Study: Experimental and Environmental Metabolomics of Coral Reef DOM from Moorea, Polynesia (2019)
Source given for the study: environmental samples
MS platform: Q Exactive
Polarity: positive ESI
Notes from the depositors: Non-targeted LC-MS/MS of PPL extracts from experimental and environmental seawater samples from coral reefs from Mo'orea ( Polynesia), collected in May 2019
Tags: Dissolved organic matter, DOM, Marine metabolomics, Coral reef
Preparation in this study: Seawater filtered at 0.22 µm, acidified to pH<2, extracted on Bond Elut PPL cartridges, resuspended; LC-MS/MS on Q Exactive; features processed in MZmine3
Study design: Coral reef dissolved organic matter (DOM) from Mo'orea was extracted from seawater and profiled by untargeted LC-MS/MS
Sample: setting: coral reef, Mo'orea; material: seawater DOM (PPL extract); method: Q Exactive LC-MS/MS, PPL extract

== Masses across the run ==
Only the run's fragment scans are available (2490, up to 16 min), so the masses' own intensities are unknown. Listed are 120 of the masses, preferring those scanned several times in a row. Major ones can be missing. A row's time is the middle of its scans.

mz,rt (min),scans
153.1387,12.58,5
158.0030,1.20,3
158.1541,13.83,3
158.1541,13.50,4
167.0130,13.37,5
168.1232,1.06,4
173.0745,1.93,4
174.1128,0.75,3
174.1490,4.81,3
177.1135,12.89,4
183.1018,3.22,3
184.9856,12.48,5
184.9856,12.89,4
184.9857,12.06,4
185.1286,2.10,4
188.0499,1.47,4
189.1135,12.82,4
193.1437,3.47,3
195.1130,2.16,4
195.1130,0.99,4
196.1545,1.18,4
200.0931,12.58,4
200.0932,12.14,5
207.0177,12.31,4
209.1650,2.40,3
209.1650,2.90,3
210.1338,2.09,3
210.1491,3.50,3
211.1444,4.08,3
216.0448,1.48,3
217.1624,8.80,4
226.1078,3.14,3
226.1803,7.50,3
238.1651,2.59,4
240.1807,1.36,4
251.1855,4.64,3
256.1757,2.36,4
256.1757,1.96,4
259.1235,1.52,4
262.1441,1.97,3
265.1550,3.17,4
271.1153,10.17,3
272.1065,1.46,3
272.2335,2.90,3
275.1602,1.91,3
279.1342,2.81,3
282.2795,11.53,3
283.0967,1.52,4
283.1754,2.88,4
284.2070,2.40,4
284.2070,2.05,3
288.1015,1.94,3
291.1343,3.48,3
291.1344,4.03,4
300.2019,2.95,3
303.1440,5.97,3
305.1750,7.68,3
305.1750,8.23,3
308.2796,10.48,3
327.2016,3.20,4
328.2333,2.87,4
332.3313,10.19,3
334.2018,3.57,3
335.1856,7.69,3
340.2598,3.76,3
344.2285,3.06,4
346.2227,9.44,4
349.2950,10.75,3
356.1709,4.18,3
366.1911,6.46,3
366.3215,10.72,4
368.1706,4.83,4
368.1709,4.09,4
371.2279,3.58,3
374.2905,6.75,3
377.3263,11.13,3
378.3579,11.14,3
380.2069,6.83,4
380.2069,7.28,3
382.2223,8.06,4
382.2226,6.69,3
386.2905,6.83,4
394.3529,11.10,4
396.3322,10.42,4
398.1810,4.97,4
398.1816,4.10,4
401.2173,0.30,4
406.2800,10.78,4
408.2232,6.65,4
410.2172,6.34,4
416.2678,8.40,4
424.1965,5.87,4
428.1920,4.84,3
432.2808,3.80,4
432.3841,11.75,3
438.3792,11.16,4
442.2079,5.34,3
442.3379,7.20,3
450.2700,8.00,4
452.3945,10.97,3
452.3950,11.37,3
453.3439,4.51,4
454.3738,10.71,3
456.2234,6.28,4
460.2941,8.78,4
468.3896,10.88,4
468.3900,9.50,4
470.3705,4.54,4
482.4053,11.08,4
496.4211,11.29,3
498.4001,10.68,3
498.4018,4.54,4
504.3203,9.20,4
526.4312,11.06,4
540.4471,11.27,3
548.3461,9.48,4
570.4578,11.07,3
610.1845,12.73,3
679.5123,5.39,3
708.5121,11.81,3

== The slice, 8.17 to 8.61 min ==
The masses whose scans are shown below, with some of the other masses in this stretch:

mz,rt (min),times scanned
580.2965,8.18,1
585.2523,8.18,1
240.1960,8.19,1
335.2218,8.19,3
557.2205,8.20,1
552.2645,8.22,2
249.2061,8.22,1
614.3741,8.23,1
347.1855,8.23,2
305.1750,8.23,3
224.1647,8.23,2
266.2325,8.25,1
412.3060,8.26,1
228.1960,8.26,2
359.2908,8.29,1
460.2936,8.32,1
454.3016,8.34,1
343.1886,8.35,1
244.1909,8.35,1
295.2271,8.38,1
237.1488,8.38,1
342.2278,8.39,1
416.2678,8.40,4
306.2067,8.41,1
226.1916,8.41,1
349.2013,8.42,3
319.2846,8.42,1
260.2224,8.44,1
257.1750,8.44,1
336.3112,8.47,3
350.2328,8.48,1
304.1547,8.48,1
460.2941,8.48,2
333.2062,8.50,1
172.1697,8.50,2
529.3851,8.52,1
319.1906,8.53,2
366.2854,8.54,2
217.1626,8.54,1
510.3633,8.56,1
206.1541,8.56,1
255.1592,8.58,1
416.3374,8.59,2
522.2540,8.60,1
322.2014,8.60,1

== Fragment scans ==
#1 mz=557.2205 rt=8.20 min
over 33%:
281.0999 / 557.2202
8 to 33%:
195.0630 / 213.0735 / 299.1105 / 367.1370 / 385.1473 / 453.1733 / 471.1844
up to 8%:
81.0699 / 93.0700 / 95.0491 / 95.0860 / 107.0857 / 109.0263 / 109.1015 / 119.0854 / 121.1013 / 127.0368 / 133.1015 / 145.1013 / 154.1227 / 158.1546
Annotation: [M+Na]+ of C24H38O13, probably CC(O)CC(=O)OC(C)CC(=O)OC(C)CC(=O)OC(C)CC(=O)OC(C)CC(=O)OC(C)CC(=O)O. Confidence 0.79. Class: Carboxylic acids and derivatives.
Possible structures for C24H38O13 [M+Na]+ (probability): CC(O)CC(=O)OC(C)CC(=O)OC(C)CC(=O)OC(C)CC(=O)OC(C)CC(=O)OC(C)CC(=O)O, p=79%; not listed, p=21%
Fragment ions: 557.2202: precursor; 471.1844: C20H32NaO11+; 453.1733: C20H30NaO10+; 385.1473: C16H26NaO9+; 367.1370: C16H24NaO8+; 299.1105: C12H20NaO7+; 281.0999: C12H18NaO6+; 213.0735: C8H14NaO5+; 195.0630: C8H12NaO4+

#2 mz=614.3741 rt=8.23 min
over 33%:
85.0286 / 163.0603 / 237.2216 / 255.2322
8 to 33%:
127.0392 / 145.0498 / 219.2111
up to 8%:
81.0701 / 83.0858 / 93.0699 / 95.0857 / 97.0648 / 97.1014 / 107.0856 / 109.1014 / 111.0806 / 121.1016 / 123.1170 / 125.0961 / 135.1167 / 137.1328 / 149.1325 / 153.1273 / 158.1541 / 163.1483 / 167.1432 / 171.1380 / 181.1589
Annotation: Ion C28H56NO13+, likely [M+NH4]+ of C28H52O13; structure open. Confidence 0.95.
Fragment ions: 255.2322: C16H31O2+; 237.2216: C16H29O+; 219.2111: C16H27+; 171.1380: C10H19O2+; 167.1432: C11H19O+; 163.1483: C12H19+; 163.0603: C6H11O5+; 158.1541: C9H20NO+; 153.1273: C10H17O+; 149.1325: C11H17+; 145.0498: C6H9O4+; 135.1167: C10H15+; 127.0392: C6H7O3+; 125.0961: C8H13O+; 123.1170: C9H15+; 121.1016: C9H13+; 111.0806: C7H11O+; 109.1014: C8H13+; 107.0856: C8H11+; 97.1014: C7H13+; 97.0648: C6H9O+; 95.0857: C7H11+; 93.0699: C7H9+; 85.0286: C4H5O2+; 83.0858: C6H11+; 81.0701: C6H9+

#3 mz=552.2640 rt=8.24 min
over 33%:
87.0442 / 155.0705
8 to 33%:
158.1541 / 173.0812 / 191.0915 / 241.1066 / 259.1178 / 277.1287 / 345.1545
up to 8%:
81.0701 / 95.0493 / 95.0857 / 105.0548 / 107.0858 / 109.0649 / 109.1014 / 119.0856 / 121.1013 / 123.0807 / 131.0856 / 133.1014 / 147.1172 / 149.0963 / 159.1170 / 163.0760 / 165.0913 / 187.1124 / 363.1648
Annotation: Comes out with scan 1, and together they fit one molecule, C24H38O13, as [M+Na]+ there and [M+NH4]+ here. [M+NH4]+ of C24H38O13, probably CC(O)CC(=O)OC(C)CC(=O)OC(C)CC(=O)OC(C)CC(=O)OC(C)CC(=O)OC(C)CC(=O)O. Confidence 0.74.
Possible structures for C24H38O13 [M+NH4]+ (probability): CC(O)CC(=O)OC(C)CC(=O)OC(C)CC(=O)OC(C)CC(=O)OC(C)CC(=O)OC(C)CC(=O)O, p=74%; not listed, p=26%
Fragment ions: 363.1648: C16H27O9+; 345.1545: C16H25O8+; 277.1287: C12H21O7+; 259.1178: C12H19O6+; 241.1066: C12H17O5+; 191.0915: C8H15O5+; 173.0812: C8H13O4+; 158.1541: C9H20NO+; 155.0705: C8H11O3+; 121.1013: C9H13+; 105.0548: C4H9O3+; 95.0857: C7H11+; 87.0442: C4H7O2+

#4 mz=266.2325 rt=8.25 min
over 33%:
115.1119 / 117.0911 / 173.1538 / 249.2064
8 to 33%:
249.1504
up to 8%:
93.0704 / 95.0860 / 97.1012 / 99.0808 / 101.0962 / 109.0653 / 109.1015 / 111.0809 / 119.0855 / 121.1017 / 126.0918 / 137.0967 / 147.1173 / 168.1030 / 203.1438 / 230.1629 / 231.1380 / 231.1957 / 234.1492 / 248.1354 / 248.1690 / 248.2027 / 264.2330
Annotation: Tentatively Tri(propylene glycol) butyl ether, CCCCOCC(C)OCC(C)OCC(C)O (C13H28O4, [M+NH4]+). Confidence 0.68. Class: Organooxygen compounds.
Possible structures for C13H28O4 [M+NH4]+ (probability): Tri(propylene glycol) butyl ether, CCCCOCC(C)OCC(C)OCC(C)O, p=68%; 3-[3-(3-butoxypropoxy)propoxy]propan-1-ol, CCCCOCCCOCCCOCCCO, p=8%; not listed, p=24%
Fragment ions: 249.2064: C13H29O4+; 173.1538: C10H21O2+; 119.0855: C9H11+; 117.0911: C6H13O2+; 115.1119: C7H15O+; 101.0962: C6H13O+; 97.1012: C7H13+

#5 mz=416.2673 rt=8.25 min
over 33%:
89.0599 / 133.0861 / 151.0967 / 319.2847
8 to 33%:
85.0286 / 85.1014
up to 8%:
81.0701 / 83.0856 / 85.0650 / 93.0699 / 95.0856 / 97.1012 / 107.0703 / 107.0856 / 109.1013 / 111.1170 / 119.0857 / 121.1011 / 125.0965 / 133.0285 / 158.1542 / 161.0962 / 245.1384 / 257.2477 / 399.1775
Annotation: [M+NH4]+ of C18H38O7S; a weak lead is 2-[2-(2-dodecoxyethoxy)ethoxy]ethyl hydrogen sulfate, CCCCCCCCCCCCOCCOCCOCCOS(=O)(=O)O or something close to it. Confidence 0.52. Class: Organic sulfuric acids and derivatives.
Possible structures for C18H38O7S [M+NH4]+ (probability): 2-[2-(2-dodecoxyethoxy)ethoxy]ethyl hydrogen sulfate, CCCCCCCCCCCCOCCOCCOCCOS(=O)(=O)O, p=47%; not listed, p=53%
Fragment ions: 319.2847: C18H39O4+; 257.2477: C16H33O2+; 158.1542: C9H20NO+; 151.0967: C6H15O4+; 133.0861: C6H13O3+; 107.0703: C4H11O3+; 89.0599: C4H9O2+; 85.1014: C6H13+; 85.0286: C4H5O2+

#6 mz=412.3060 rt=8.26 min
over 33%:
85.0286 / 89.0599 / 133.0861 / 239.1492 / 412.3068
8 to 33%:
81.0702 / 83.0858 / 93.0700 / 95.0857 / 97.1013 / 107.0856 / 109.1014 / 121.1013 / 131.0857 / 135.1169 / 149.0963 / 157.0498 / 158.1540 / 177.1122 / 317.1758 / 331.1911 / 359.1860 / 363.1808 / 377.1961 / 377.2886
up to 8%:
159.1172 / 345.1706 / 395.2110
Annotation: Lipid: CAR 16:2;O (C23H41NO5, [M+H]+).
Fragment ions: 412.3068: precursor; 159.1172: C12H15+; 158.1540: C9H20NO+; 157.0498: C7H9O4+; 149.0963: C10H13O+; 135.1169: C10H15+; 131.0857: C10H11+; 121.1013: C9H13+; 109.1014: C8H13+; 107.0856: C8H11+; 97.1013: C7H13+; 95.0857: C7H11+; 93.0700: C7H9+; 85.0286: C4H5O2+; 83.0858: C6H11+; 81.0702: C6H9+

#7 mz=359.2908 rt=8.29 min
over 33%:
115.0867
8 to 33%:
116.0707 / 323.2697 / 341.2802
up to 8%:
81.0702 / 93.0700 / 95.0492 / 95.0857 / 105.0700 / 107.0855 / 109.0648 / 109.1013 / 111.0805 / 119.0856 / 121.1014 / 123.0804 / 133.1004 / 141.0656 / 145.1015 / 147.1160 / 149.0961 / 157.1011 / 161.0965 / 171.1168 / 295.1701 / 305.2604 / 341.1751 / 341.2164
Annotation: [M+H]+ of C19H38N2O4; a weak lead is 3-hydroxytetradecanoyl ornithine, CCCCCCCCCCCC(O)CC(=O)NC(CCCN)C(=O)O or something close to it. Confidence 0.69. Class: Carboxylic acids and derivatives.
Fragment ions: 341.2802: C19H37N2O3+; 323.2697: C19H35N2O2+; 119.0856: C9H11+; 116.0707: C5H10NO2+; 115.0867: C5H11N2O+; 107.0855: C8H11+; 95.0857: C7H11+; 81.0702: C6H9+

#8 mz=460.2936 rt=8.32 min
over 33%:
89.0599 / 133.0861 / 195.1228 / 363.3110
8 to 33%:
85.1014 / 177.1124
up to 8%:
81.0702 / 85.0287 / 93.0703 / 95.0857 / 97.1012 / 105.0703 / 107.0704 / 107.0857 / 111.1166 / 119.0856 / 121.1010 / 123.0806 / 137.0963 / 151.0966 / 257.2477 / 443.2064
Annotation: [M+NH4]+ of C20H42O8S; probably CCCCCCCCCCCCOCCOCCOCCOCCOS(=O)(=O)O or a near isomer. Confidence 0.74. Class: Organic sulfuric acids and derivatives.
Fragment ions: 363.3110: C20H43O5+; 257.2477: C16H33O2+; 195.1228: C8H19O5+; 177.1124: C8H17O4+; 151.0966: C6H15O4+; 133.0861: C6H13O3+; 107.0704: C4H11O3+; 89.0599: C4H9O2+; 85.1014: C6H13+

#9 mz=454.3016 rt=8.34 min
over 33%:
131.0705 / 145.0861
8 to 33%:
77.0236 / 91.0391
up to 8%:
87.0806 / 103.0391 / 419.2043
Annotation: Ion C21H44NO9+, likely [M+NH4]+ of C21H40O9; structure open. Confidence 0.95.
Fragment ions: 145.0861: C7H13O3+; 131.0705: C6H11O3+; 103.0391: C4H7O3+; 91.0391: C3H7O3+; 77.0236: C2H5O3+

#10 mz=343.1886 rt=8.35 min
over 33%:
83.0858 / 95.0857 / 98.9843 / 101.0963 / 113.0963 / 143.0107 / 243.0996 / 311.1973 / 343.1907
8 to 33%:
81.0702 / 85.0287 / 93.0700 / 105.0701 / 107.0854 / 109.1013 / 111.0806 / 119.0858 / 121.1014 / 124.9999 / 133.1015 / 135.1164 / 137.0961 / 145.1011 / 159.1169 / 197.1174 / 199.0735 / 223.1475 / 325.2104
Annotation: Fragments with one fitting formula: 159.1169 C12H15+, 145.1011 C11H13+, 137.0961 C9H13O+, 133.1015 C10H13+, 121.1014 C9H13+, 119.0858 C9H11+, 113.0963 C7H13O+, 111.0806 C7H11O+, 109.1013 C8H13+, 107.0854 C8H11+, 105.0701 C8H9+, 101.0963 C6H13O+, 95.0857 C7H11+, 93.0700 C7H9+, 85.0287 C4H5O2+, 83.0858 C6H11+, 81.0702 C6H9+. Tentative formulas, best first: C14H32O7P+ 0.49; C19H28NaO4+ 0.17.

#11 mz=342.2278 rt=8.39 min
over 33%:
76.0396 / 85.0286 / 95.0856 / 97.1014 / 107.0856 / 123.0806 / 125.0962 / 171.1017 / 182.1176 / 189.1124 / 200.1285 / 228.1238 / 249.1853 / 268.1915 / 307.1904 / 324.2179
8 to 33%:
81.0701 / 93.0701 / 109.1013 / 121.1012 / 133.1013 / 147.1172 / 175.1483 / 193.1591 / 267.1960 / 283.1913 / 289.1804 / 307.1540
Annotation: Composition C18H32NO5+; not identified further. Confidence 0.99. Class: Carboxylic acids and derivatives.
Fragment ions: 324.2179: C18H30NO4+; 307.1904: C18H27O4+; 289.1804: C18H25O3+; 283.1913: C16H27O4+; 268.1915: C15H26NO3+; 267.1960: C16H27O3+; 249.1853: C16H25O2+; 228.1238: C11H18NO4+; 200.1285: C10H18NO3+; 193.1591: C13H21O+; 189.1124: C9H17O4+; 182.1176: C10H16NO2+; 175.1483: C13H19+; 171.1017: C9H15O3+; 147.1172: C11H15+; 133.1013: C10H13+; 125.0962: C8H13O+; 123.0806: C8H11O+; 121.1012: C9H13+; 109.1013: C8H13+; 107.0856: C8H11+; 97.1014: C7H13+; 95.0856: C7H11+; 93.0701: C7H9+; 85.0286: C4H5O2+; 81.0701: C6H9+; 76.0396: C2H6NO2+

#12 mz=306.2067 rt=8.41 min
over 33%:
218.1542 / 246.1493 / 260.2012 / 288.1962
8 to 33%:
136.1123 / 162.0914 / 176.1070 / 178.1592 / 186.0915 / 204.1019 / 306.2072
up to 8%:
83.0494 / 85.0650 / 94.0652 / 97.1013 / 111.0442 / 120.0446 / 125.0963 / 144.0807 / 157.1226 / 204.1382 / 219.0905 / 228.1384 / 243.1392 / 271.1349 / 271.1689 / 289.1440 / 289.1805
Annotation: Ion C18H28NO3+, likely [M+H]+ of C18H27NO3; structure open. Confidence 0.99.
Possible structures for C18H27NO3 [M+H]+ (probability): 6-[2,6-di(propan-2-yl)anilino]-6-oxohexanoic acid, CC(C)c1cccc(C(C)C)c1NC(=O)CCCCC(=O)O, p=44%; 6-[2,4-di(propan-2-yl)anilino]-6-oxohexanoic acid, CC(C)c1ccc(NC(=O)CCCCC(=O)O)c(C(C)C)c1, p=6%; not listed, p=50%
Fragment ions: 306.2072: precursor; 288.1962: C18H26NO2+; 260.2012: C17H26NO+; 246.1493: C15H20NO2+; 228.1384: C15H18NO+; 218.1542: C14H20NO+; 204.1382: C13H18NO+; 204.1019: C12H14NO2+; 178.1592: C12H20N+; 176.1070: C11H14NO+; 162.0914: C10H12NO+; 136.1123: C9H14N+; 125.0963: C8H13O+; 120.0446: C7H6NO+; 111.0442: C6H7O2+

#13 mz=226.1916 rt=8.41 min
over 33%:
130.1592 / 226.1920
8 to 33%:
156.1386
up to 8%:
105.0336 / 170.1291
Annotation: Ion C12H24N3O+, likely [M+H]+ of C12H23N3O; structure open. Confidence 0.98.
Possible structures for C12H23N3O [M+H]+ (probability): CCCCN(CCCC)C(=O)NCCC#N (in silico), p=11%; not listed, p=89%
Fragment ions: 226.1920: precursor; 170.1291: C8H16N3O+; 156.1386: C9H18NO+; 130.1592: C8H20N+

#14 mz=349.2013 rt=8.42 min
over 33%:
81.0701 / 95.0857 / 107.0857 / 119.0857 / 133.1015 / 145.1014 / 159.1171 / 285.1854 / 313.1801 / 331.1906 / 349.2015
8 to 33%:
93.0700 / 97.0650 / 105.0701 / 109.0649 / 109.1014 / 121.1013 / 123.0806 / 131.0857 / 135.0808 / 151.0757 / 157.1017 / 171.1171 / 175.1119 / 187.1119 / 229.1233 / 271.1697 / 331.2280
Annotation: Ion C20H29O5+, likely [M+H]+ of C20H28O5; structure open. Confidence 0.88.
Fragment ions: 349.2015: precursor; 331.1906: C20H27O4+; 313.1801: C20H25O3+; 285.1854: C19H25O2+; 271.1697: C18H23O2+; 229.1233: C15H17O2+; 187.1119: C13H15O+; 175.1119: C12H15O+; 171.1171: C13H15+; 159.1171: C12H15+; 157.1017: C12H13+; 151.0757: C9H11O2+; 145.1014: C11H13+; 135.0808: C9H11O+; 133.1015: C10H13+; 131.0857: C10H11+; 123.0806: C8H11O+; 121.1013: C9H13+; 119.0857: C9H11+; 109.1014: C8H13+; 109.0649: C7H9O+; 107.0857: C8H11+; 105.0701: C8H9+; 97.0650: C6H9O+; 95.0857: C7H11+; 93.0700: C7H9+; 81.0701: C6H9+

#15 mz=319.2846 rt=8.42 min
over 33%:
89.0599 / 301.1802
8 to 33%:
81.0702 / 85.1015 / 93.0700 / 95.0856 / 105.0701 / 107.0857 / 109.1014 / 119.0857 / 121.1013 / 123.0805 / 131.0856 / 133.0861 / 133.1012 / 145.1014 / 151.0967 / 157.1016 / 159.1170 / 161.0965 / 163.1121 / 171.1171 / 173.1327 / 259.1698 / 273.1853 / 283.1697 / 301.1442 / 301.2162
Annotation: Composition C18H39O4+; not identified further. A better scan would help confirm this.

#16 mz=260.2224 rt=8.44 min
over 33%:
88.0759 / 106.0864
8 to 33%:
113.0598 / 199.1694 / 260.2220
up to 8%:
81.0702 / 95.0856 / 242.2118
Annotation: [M+H]+ of C14H29NO3, probably N,N-bis(2-hydroxyethyl)decanamide, CCCCCCCCCC(=O)N(CCO)CCO. Confidence 0.77.
Possible structures for C14H29NO3 [M+H]+ (probability): N,N-bis(2-hydroxyethyl)decanamide, CCCCCCCCCC(=O)N(CCO)CCO, p=77%; not listed, p=23%
Fragment ions: 260.2220: precursor; 242.2118: C14H28NO2+; 199.1694: C12H23O2+; 113.0598: C6H9O2+; 106.0864: C4H12NO2+ (*N(CCO)CCO); 88.0759: C4H10NO+

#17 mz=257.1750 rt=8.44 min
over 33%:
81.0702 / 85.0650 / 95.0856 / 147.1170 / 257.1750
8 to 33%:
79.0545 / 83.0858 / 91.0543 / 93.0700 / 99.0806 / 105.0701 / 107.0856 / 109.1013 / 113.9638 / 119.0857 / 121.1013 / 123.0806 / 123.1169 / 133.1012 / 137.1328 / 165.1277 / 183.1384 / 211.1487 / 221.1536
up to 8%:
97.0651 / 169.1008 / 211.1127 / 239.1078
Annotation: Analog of FA 12:2;O2; mass difference +28.0313, +C2H4. That gives C14H24O4 ([M+H]+). The formula is firmer than the structure.
Fragment ions: 257.1750: precursor; 221.1536: C14H21O2+; 183.1384: C11H19O2+; 165.1277: C11H17O+; 147.1170: C11H15+; 137.1328: C10H17+; 133.1012: C10H13+; 123.1169: C9H15+; 123.0806: C8H11O+; 121.1013: C9H13+; 119.0857: C9H11+; 109.1013: C8H13+; 107.0856: C8H11+; 105.0701: C8H9+; 99.0806: C6H11O+; 97.0651: C6H9O+; 95.0856: C7H11+; 93.0700: C7H9+; 91.0543: C7H7+; 85.0650: C5H9O+; 83.0858: C6H11+; 81.0702: C6H9+; 79.0545: C6H7+

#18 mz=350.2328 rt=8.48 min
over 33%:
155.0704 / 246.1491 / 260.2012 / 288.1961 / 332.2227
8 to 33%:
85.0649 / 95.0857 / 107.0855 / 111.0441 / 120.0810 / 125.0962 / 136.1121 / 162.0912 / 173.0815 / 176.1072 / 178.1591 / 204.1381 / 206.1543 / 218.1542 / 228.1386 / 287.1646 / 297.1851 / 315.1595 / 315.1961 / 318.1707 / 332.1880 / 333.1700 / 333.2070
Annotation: Composition C20H32NO4+; not identified further. Confidence 0.99.
Fragment ions: 333.2070: C20H29O4+; 332.2227: C20H30NO3+; 315.1961: C20H27O3+; 297.1851: C20H25O2+; 288.1961: C18H26NO2+; 287.1646: C18H23O3+; 260.2012: C17H26NO+; 246.1491: C15H20NO2+; 218.1542: C14H20NO+; 206.1543: C13H20NO+; 204.1381: C13H18NO+; 178.1591: C12H20N+; 176.1072: C11H14NO+; 173.0815: C8H13O4+; 162.0912: C10H12NO+; 155.0704: C8H11O3+; 136.1121: C9H14N+; 125.0962: C8H13O+; 120.0810: C8H10N+; 111.0441: C6H7O2+; 107.0855: C8H11+; 95.0857: C7H11+; 85.0649: C5H9O+

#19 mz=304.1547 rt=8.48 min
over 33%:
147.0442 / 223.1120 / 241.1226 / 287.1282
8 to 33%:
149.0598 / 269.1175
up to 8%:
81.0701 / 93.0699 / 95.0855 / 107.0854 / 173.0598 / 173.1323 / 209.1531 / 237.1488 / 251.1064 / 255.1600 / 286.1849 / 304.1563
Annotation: Ion C17H22NO4+, likely [M+NH4]+ of C17H18O4; structure open. Confidence 0.94.
Fragment ions: 304.1563: precursor; 287.1282: C17H19O4+; 269.1175: C17H17O3+; 241.1226: C16H17O2+; 223.1120: C16H15O+; 149.0598: C9H9O2+; 147.0442: C9H7O2+; 93.0699: C7H9+

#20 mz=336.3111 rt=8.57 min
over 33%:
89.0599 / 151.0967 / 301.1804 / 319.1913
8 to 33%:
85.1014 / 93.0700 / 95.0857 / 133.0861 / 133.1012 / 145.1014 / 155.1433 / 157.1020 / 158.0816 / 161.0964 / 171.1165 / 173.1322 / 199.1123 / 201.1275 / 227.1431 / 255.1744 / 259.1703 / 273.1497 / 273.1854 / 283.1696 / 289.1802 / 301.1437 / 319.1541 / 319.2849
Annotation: [M+NH4]+ of C18H38O4; probably Triethylene Glycol Monododecyl Ether, CCCCCCCCCCCCOCCOCCOCCO or a near isomer. Confidence 0.81. Class: Organooxygen compounds.
Possible structures for C18H38O4 [M+NH4]+ (probability): Triethylene Glycol Monododecyl Ether, CCCCCCCCCCCCOCCOCCOCCO, p=19%; not listed, p=81%
Fragment ions: 319.2849: C18H39O4+; 155.1433: C10H19O+; 151.0967: C6H15O4+; 133.1012: C10H13+; 95.0857: C7H11+; 93.0700: C7H9+; 85.1014: C6H13+

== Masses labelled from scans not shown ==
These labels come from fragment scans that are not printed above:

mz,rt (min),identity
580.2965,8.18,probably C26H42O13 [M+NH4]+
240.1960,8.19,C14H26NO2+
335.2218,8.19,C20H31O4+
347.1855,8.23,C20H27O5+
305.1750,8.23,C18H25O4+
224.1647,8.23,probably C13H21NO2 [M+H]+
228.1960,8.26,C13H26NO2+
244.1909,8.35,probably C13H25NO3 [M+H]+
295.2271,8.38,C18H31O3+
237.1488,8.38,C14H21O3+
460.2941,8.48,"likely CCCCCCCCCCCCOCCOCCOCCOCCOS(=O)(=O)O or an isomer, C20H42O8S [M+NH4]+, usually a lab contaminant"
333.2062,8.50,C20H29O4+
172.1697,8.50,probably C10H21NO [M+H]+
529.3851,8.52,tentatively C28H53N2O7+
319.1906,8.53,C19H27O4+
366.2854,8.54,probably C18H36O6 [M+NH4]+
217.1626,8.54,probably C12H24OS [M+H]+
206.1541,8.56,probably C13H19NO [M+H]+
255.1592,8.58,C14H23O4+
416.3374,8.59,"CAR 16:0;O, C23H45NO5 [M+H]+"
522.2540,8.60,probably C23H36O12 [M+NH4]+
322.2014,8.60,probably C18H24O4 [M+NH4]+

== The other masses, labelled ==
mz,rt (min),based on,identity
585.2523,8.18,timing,probably [M+Na]+ of the molecule that gives 580.2965 (C26H42O13)
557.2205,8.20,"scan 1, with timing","probably [M+Na]+ of the molecule that gives 552.2645 (C24H38O13), usually a lab contaminant"
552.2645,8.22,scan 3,"likely CC(O)CC(=O)OC(C)CC(=O)OC(C)CC(=O)OC(C)CC(=O)OC(C)CC(=O)OC(C)CC(=O)O, C24H38O13 [M+NH4]+, usually a lab contaminant"
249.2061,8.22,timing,"probably [M+H]+ of the molecule that gives 266.2325 (tentatively Tri(propylene glycol) butyl ether), usually a lab contaminant"
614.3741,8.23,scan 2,probably C28H52O13 [M+NH4]+
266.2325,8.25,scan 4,"tentatively Tri(propylene glycol) butyl ether, C13H28O4 [M+NH4]+, usually a lab contaminant"
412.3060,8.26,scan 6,"CAR 16:2;O, C23H41NO5 [M+H]+"
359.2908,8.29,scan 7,"tentatively 3-hydroxytetradecanoyl ornithine or an isomer, C19H38N2O4 [M+H]+"
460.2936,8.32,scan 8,"likely CCCCCCCCCCCCOCCOCCOCCOCCOS(=O)(=O)O or an isomer, C20H42O8S [M+NH4]+, usually a lab contaminant"
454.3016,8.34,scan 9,probably C21H40O9 [M+NH4]+
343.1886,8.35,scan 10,unlabelled
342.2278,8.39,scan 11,C18H32NO5+
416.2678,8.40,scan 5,"tentatively 2-[2-(2-dodecoxyethoxy)ethoxy]ethyl hydrogen sulfate or an isomer, C18H38O7S [M+NH4]+, usually a lab contaminant"
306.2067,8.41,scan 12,probably C18H27NO3 [M+H]+
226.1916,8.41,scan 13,probably C12H23N3O [M+H]+
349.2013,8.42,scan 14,probably C20H28O5 [M+H]+
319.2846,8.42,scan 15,probably C18H39O4+
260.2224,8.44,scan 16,"likely N,N-bis(2-hydroxyethyl)decanamide, C14H29NO3 [M+H]+, usually a lab contaminant"
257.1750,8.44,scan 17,probably C14H24O4 [M+H]+
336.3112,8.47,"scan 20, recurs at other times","likely Triethylene Glycol Monododecyl Ether or an isomer, C18H38O4 [M+NH4]+, usually a lab contaminant (perhaps background, or a peak's tail)"
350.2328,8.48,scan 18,C20H32NO4+
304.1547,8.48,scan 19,probably C17H18O4 [M+NH4]+
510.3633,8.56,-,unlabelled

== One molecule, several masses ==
- At 8.18 min, 2 masses probably come from one molecule, C26H42O13: 580.2965 [M+NH4]+ and 585.2523 [M+Na]+.
- At 8.22 min, 2 masses probably come from one molecule, likely CC(O)CC(=O)OC(C)CC(=O)OC(C)CC(=O)OC(C)CC(=O)OC(C)CC(=O)OC(C)CC(=O)O (C24H38O13), usually a lab contaminant: 552.2645 [M+NH4]+ and 557.2205 [M+Na]+.
- At 8.25 min, 2 masses probably come from one molecule, tentatively Tri(propylene glycol) butyl ether (C13H28O4), usually a lab contaminant: 266.2325 [M+NH4]+ and 249.2061 [M+H]+.